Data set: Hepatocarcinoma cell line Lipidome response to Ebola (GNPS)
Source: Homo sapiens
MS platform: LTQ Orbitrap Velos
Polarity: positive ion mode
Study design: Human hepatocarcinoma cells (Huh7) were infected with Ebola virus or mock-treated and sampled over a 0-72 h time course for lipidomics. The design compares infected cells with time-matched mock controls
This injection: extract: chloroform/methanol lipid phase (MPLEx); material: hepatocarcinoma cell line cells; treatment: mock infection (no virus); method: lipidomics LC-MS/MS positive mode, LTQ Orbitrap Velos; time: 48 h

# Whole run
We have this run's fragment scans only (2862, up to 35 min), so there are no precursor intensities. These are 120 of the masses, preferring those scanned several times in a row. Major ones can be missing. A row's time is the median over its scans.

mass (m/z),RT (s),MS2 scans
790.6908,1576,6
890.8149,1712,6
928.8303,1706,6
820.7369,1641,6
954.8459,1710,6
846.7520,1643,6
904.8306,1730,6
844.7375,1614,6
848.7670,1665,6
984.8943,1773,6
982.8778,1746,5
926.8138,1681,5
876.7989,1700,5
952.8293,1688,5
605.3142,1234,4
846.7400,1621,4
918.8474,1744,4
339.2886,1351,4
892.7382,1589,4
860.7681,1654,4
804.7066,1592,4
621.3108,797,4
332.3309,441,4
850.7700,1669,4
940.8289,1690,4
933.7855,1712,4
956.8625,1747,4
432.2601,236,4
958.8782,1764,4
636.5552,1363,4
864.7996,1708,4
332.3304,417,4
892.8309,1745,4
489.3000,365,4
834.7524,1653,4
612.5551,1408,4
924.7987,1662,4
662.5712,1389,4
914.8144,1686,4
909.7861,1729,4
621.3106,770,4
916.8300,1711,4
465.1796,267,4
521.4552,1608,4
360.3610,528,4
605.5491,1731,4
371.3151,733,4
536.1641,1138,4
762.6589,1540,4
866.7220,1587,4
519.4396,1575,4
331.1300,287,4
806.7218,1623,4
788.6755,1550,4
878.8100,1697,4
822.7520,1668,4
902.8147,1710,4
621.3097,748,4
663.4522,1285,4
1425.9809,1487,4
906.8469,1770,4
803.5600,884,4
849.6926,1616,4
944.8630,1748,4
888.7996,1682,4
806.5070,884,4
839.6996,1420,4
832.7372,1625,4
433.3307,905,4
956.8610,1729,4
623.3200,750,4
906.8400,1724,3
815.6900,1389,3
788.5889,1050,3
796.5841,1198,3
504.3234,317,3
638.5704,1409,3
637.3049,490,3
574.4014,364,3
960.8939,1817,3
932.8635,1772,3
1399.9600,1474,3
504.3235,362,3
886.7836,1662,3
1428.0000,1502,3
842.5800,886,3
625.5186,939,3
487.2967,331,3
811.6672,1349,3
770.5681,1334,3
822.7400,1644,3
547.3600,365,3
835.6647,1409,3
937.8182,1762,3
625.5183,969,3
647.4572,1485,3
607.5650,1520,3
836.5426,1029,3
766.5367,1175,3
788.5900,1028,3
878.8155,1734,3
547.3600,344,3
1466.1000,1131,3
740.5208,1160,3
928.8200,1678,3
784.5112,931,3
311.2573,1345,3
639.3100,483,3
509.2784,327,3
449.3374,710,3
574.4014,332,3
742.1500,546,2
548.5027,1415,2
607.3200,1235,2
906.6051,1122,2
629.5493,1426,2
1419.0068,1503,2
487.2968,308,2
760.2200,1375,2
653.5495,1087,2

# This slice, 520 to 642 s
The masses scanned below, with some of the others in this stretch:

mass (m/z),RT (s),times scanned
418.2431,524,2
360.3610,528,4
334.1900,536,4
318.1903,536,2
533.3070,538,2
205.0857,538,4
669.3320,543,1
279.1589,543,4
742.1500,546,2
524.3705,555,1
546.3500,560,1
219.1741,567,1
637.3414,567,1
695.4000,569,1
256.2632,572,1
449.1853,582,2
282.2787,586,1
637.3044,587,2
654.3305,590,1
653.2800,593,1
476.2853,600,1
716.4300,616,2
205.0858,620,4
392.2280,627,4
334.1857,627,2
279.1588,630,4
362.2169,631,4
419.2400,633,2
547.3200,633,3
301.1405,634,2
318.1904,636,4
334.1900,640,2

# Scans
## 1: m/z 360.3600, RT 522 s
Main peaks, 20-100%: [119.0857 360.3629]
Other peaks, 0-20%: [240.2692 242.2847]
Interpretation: [M]+ of C25H46N; a weak lead is (4-ethylphenyl)methyl-dimethyl-tetradecylazanium, CCCCCCCCCCCCCC[N+](C)(C)Cc1ccc(CC)cc1 or something close to it. Estimated probability 0.62.
Annotated peaks: 119.0857: C9H11+; 240.2692: C16H34N+; 242.2847: C16H36N+; 360.3629: precursor

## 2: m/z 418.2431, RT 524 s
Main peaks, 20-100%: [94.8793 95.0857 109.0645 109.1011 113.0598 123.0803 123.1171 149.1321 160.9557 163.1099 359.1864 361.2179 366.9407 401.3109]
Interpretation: Ion formula probably C20H36NO8+. This scan alone may not settle the call. Estimated probability 0.78.
Annotated peaks: 95.0857: C7H11+; 109.0645: C7H9O+; 109.1011: C8H13+; 113.0598: C6H9O2+; 123.0803: C8H11O+; 123.1171: C9H15+; 149.1321: C11H17+

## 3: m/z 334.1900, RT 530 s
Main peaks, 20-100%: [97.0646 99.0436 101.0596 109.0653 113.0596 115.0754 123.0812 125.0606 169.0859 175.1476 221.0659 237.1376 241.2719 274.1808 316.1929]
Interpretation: By mass alone: 123.0812 C8H11O+, 115.0754 C6H11O2+, 113.0596 C6H9O2+, 109.0653 C7H9O+. No formula scored well. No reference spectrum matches.

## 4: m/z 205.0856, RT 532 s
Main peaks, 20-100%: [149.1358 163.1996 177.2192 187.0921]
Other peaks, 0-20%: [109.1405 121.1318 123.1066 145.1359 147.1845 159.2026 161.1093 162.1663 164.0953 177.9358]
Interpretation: Ion formula probably C12H13O3+. This scan alone may not settle the call. Much of the strong signal is not assigned to this ion.

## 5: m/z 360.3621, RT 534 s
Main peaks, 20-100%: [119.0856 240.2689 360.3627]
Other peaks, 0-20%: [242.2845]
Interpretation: [M]+ of C25H46N; a weak lead is (4-ethylphenyl)methyl-dimethyl-tetradecylazanium, CCCCCCCCCCCCCC[N+](C)(C)Cc1ccc(CC)cc1 or something close to it. Estimated probability 0.62.
Annotated peaks: 119.0856: C9H11+; 240.2689: C16H34N+; 242.2845: C16H36N+; 360.3627: precursor

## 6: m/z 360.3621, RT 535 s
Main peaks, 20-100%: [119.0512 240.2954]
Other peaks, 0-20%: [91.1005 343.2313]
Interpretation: Composition C25H46N+; not identified further. This scan alone may not settle the call. Much of the strong signal is not assigned to this ion.

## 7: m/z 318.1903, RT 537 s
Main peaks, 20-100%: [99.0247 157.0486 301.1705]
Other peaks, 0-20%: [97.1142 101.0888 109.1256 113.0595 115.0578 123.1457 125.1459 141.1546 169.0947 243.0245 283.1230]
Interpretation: Composition C15H28NO6+; not identified further. This scan alone may not settle the call. Much of the strong signal is not assigned to this ion.

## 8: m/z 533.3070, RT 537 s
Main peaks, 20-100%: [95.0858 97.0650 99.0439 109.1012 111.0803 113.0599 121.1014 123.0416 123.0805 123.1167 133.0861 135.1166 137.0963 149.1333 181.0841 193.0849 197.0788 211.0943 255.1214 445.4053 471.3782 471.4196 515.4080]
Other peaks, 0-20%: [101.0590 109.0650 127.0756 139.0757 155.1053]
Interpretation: Ion formula probably C28H46NaO8+. Estimated probability 0.52.
Annotated peaks: 95.0858: C7H11+; 97.0650: C6H9O+; 99.0439: C5H7O2+; 101.0590: C5H9O2+; 109.0650: C7H9O+; 109.1012: C8H13+; 111.0803: C7H11O+; 113.0599: C6H9O2+; 121.1014: C9H13+; 123.0416: C5H8NaO2+; 123.0805: C8H11O+; 123.1167: C9H15+; 127.0756: C7H11O2+; 135.1166: C10H15+; 137.0963: C9H13O+; 139.0757: C8H11O2+; 149.1333: C11H17+; 181.0841: C8H14NaO3+; 197.0788: C8H14NaO4+; 211.0943: C9H16NaO4+; 255.1214: C11H20NaO5+

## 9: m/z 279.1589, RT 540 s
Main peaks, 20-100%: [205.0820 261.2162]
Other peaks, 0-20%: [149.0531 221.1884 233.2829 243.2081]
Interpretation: Composition C16H23O4+; not identified further. This scan alone may not settle the call. Much of the strong signal is not assigned to this ion.

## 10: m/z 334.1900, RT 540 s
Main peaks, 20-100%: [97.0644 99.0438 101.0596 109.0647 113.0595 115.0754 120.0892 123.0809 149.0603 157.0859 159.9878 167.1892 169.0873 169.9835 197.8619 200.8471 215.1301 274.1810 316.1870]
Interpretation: By mass alone: 157.0859 C8H13O3+, 123.0809 C8H11O+, 115.0754 C6H11O2+, 109.0647 C7H9O+, 101.0596 C5H9O2+. No formula scored well. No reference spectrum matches.

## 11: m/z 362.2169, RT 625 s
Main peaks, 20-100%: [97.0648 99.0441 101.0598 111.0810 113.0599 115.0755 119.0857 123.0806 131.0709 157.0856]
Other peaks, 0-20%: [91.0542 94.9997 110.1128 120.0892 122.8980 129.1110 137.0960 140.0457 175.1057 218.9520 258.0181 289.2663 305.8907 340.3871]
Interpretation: Ion formula probably C17H32NO7+. Estimated probability 0.59.
Annotated peaks: 91.0542: C7H7+; 97.0648: C6H9O+; 99.0441: C5H7O2+; 101.0598: C5H9O2+; 111.0810: C7H11O+; 113.0599: C6H9O2+; 115.0755: C6H11O2+; 119.0857: C9H11+; 123.0806: C8H11O+; 131.0709: C6H11O3+; 137.0960: C9H13O+; 157.0856: C8H13O3+

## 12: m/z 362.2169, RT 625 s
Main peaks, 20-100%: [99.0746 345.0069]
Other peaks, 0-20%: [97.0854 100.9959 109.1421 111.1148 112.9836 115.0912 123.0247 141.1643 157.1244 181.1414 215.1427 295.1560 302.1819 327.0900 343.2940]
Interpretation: Composition C17H32NO7+; not identified further. This scan alone may not settle the call. Much of the strong signal is not assigned to this ion.

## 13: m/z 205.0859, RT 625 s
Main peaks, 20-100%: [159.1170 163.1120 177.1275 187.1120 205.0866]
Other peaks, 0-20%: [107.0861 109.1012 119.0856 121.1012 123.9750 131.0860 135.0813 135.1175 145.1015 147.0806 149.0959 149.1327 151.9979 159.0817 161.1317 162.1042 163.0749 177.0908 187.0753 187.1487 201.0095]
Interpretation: Ion formula probably C12H13O3+. This scan alone may not settle the call.

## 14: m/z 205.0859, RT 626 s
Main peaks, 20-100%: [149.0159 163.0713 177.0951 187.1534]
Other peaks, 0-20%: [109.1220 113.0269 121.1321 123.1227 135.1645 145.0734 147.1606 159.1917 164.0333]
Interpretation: Ion formula probably C12H13O3+. This scan alone may not settle the call. Much of the strong signal is not assigned to this ion.

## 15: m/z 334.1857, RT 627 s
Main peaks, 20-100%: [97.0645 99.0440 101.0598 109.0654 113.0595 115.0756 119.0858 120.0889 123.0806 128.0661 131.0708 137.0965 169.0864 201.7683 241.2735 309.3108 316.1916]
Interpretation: C15H28NO7+; most likely C15H24O7 as [M+NH4]+. No structure assigned. This scan alone may not settle the call. Estimated probability 0.72.
Annotated peaks: 97.0645: C6H9O+; 99.0440: C5H7O2+; 101.0598: C5H9O2+; 109.0654: C7H9O+; 113.0595: C6H9O2+; 115.0756: C6H11O2+; 119.0858: C9H11+; 123.0806: C8H11O+; 131.0708: C6H11O3+; 137.0965: C9H13O+; 169.0864: C9H13O3+

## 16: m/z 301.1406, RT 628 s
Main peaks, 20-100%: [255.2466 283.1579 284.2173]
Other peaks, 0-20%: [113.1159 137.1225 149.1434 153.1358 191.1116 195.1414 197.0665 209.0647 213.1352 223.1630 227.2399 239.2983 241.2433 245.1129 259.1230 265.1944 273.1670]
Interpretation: Ion formula probably C16H22NaO4+. This scan alone may not settle the call. Much of the strong signal is not assigned to this ion.

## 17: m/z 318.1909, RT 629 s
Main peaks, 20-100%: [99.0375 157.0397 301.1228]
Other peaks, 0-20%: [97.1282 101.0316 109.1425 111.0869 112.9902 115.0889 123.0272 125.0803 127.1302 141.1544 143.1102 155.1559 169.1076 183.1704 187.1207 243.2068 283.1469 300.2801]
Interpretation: Composition C15H28NO6+; not identified further. This scan alone may not settle the call. Much of the strong signal is not assigned to this ion.

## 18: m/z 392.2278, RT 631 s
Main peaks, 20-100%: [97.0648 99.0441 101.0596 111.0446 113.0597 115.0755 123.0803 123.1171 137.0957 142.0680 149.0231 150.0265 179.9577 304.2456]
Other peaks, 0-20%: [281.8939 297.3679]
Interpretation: By mass alone: 123.1171 C9H15+, 115.0755 C6H11O2+, 113.0597 C6H9O2+, 111.0446 C6H7O2+, 101.0596 C5H9O2+, 99.0441 C5H7O2+, 97.0648 C6H9O+. Ranked ion formulas (unconfirmed): C19H38NO3S2+ 0.12. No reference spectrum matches.

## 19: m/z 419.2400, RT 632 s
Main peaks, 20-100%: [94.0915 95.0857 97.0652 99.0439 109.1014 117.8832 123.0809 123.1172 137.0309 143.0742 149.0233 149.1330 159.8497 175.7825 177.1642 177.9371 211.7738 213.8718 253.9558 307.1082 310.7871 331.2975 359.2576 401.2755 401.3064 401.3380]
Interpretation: Ion formula probably C22H36NaO6+.

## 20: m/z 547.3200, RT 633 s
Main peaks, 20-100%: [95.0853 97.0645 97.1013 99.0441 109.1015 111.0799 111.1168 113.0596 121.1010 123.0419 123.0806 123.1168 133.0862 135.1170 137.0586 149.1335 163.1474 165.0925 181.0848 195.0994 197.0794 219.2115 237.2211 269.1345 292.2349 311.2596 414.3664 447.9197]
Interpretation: By mass alone: 135.1170 C10H15+, 133.0862 C6H13O3+, 123.1168 C9H15+, 123.0806 C8H11O+, 121.1010 C9H13+, 111.1168 C8H15+, 109.1015 C8H13+, 99.0441 C5H7O2+, 97.1013 C7H13+, 95.0853 C7H11+. No formula scored well. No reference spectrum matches.

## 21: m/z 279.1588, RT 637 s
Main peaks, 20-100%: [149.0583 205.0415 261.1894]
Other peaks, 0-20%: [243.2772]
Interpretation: Composition C16H23O4+; not identified further. This scan alone may not settle the call. Much of the strong signal is not assigned to this ion.

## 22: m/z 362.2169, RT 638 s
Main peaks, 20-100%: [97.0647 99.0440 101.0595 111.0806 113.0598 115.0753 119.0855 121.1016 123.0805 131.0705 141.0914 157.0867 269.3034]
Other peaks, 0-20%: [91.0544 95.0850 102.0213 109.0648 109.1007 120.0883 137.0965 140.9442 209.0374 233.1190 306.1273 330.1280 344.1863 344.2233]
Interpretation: C17H32NO7+; most likely C17H28O7 as [M+NH4]+. No structure assigned. Estimated probability 0.77.
Annotated peaks: 91.0544: C7H7+; 95.0850: C7H11+; 97.0647: C6H9O+; 99.0440: C5H7O2+; 101.0595: C5H9O2+; 109.0648: C7H9O+; 109.1007: C8H13+; 111.0806: C7H11O+; 113.0598: C6H9O2+; 115.0753: C6H11O2+; 119.0855: C9H11+; 121.1016: C9H13+; 123.0805: C8H11O+; 131.0705: C6H11O3+; 137.0965: C9H13O+; 141.0914: C8H13O2+; 157.0867: C8H13O3+

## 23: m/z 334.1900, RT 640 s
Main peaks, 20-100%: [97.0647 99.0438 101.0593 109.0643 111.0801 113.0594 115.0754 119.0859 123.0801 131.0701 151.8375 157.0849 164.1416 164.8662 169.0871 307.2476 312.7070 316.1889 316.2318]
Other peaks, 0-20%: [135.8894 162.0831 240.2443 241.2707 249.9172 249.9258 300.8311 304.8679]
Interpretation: By mass alone: 119.0859 C9H11+, 115.0754 C6H11O2+, 97.0647 C6H9O+. No formula scored well. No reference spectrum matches.

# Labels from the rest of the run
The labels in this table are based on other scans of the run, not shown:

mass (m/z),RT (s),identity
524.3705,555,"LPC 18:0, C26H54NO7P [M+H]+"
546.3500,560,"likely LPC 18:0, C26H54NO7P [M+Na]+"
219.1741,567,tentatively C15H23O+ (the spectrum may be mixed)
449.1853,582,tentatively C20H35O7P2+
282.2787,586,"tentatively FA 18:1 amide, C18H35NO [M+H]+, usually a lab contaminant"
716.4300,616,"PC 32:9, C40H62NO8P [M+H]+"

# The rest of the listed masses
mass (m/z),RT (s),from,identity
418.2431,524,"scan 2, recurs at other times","tentatively C20H36NO8+ (perhaps background, or a peak's tail)"
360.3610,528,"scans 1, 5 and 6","tentatively (4-ethylphenyl)methyl-dimethyl-tetradecylazanium or an isomer, C25H46N [M]+, usually a lab contaminant"
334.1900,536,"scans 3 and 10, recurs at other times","no label (perhaps background, or a peak's tail)"
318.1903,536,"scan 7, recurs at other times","probably C15H28NO6+ (the spectrum may be mixed) (perhaps background, or a peak's tail)"
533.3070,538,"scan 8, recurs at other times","tentatively C28H46NaO8+ (perhaps background, or a peak's tail)"
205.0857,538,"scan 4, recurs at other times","tentatively C12H13O3+ (the spectrum may be mixed) (perhaps background, or a peak's tail)"
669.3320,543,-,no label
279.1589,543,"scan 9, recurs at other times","probably C16H23O4+ (the spectrum may be mixed) (perhaps background, or a peak's tail)"
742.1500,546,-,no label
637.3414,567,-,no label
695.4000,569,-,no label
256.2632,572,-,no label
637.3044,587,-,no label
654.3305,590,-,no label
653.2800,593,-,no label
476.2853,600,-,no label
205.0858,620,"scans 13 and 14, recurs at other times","tentatively C12H13O3+ (perhaps background, or a peak's tail)"
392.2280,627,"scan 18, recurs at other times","no label (perhaps background, or a peak's tail)"
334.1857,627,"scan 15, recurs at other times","probably C15H24O7 [M+NH4]+ (perhaps background, or a peak's tail)"
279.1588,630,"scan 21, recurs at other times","probably C16H23O4+ (the spectrum may be mixed) (perhaps background, or a peak's tail)"
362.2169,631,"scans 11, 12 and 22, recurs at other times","probably C17H28O7 [M+NH4]+ (perhaps background, or a peak's tail)"
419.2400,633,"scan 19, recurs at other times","tentatively C22H36NaO6+ (perhaps background, or a peak's tail)"
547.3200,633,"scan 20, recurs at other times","no label (perhaps background, or a peak's tail)"
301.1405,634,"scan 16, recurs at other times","tentatively C16H22NaO4+ (the spectrum may be mixed) (perhaps background, or a peak's tail)"
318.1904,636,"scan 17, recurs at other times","probably C15H28NO6+ (the spectrum may be mixed) (perhaps background, or a peak's tail)"
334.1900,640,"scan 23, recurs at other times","no label (perhaps background, or a peak's tail)"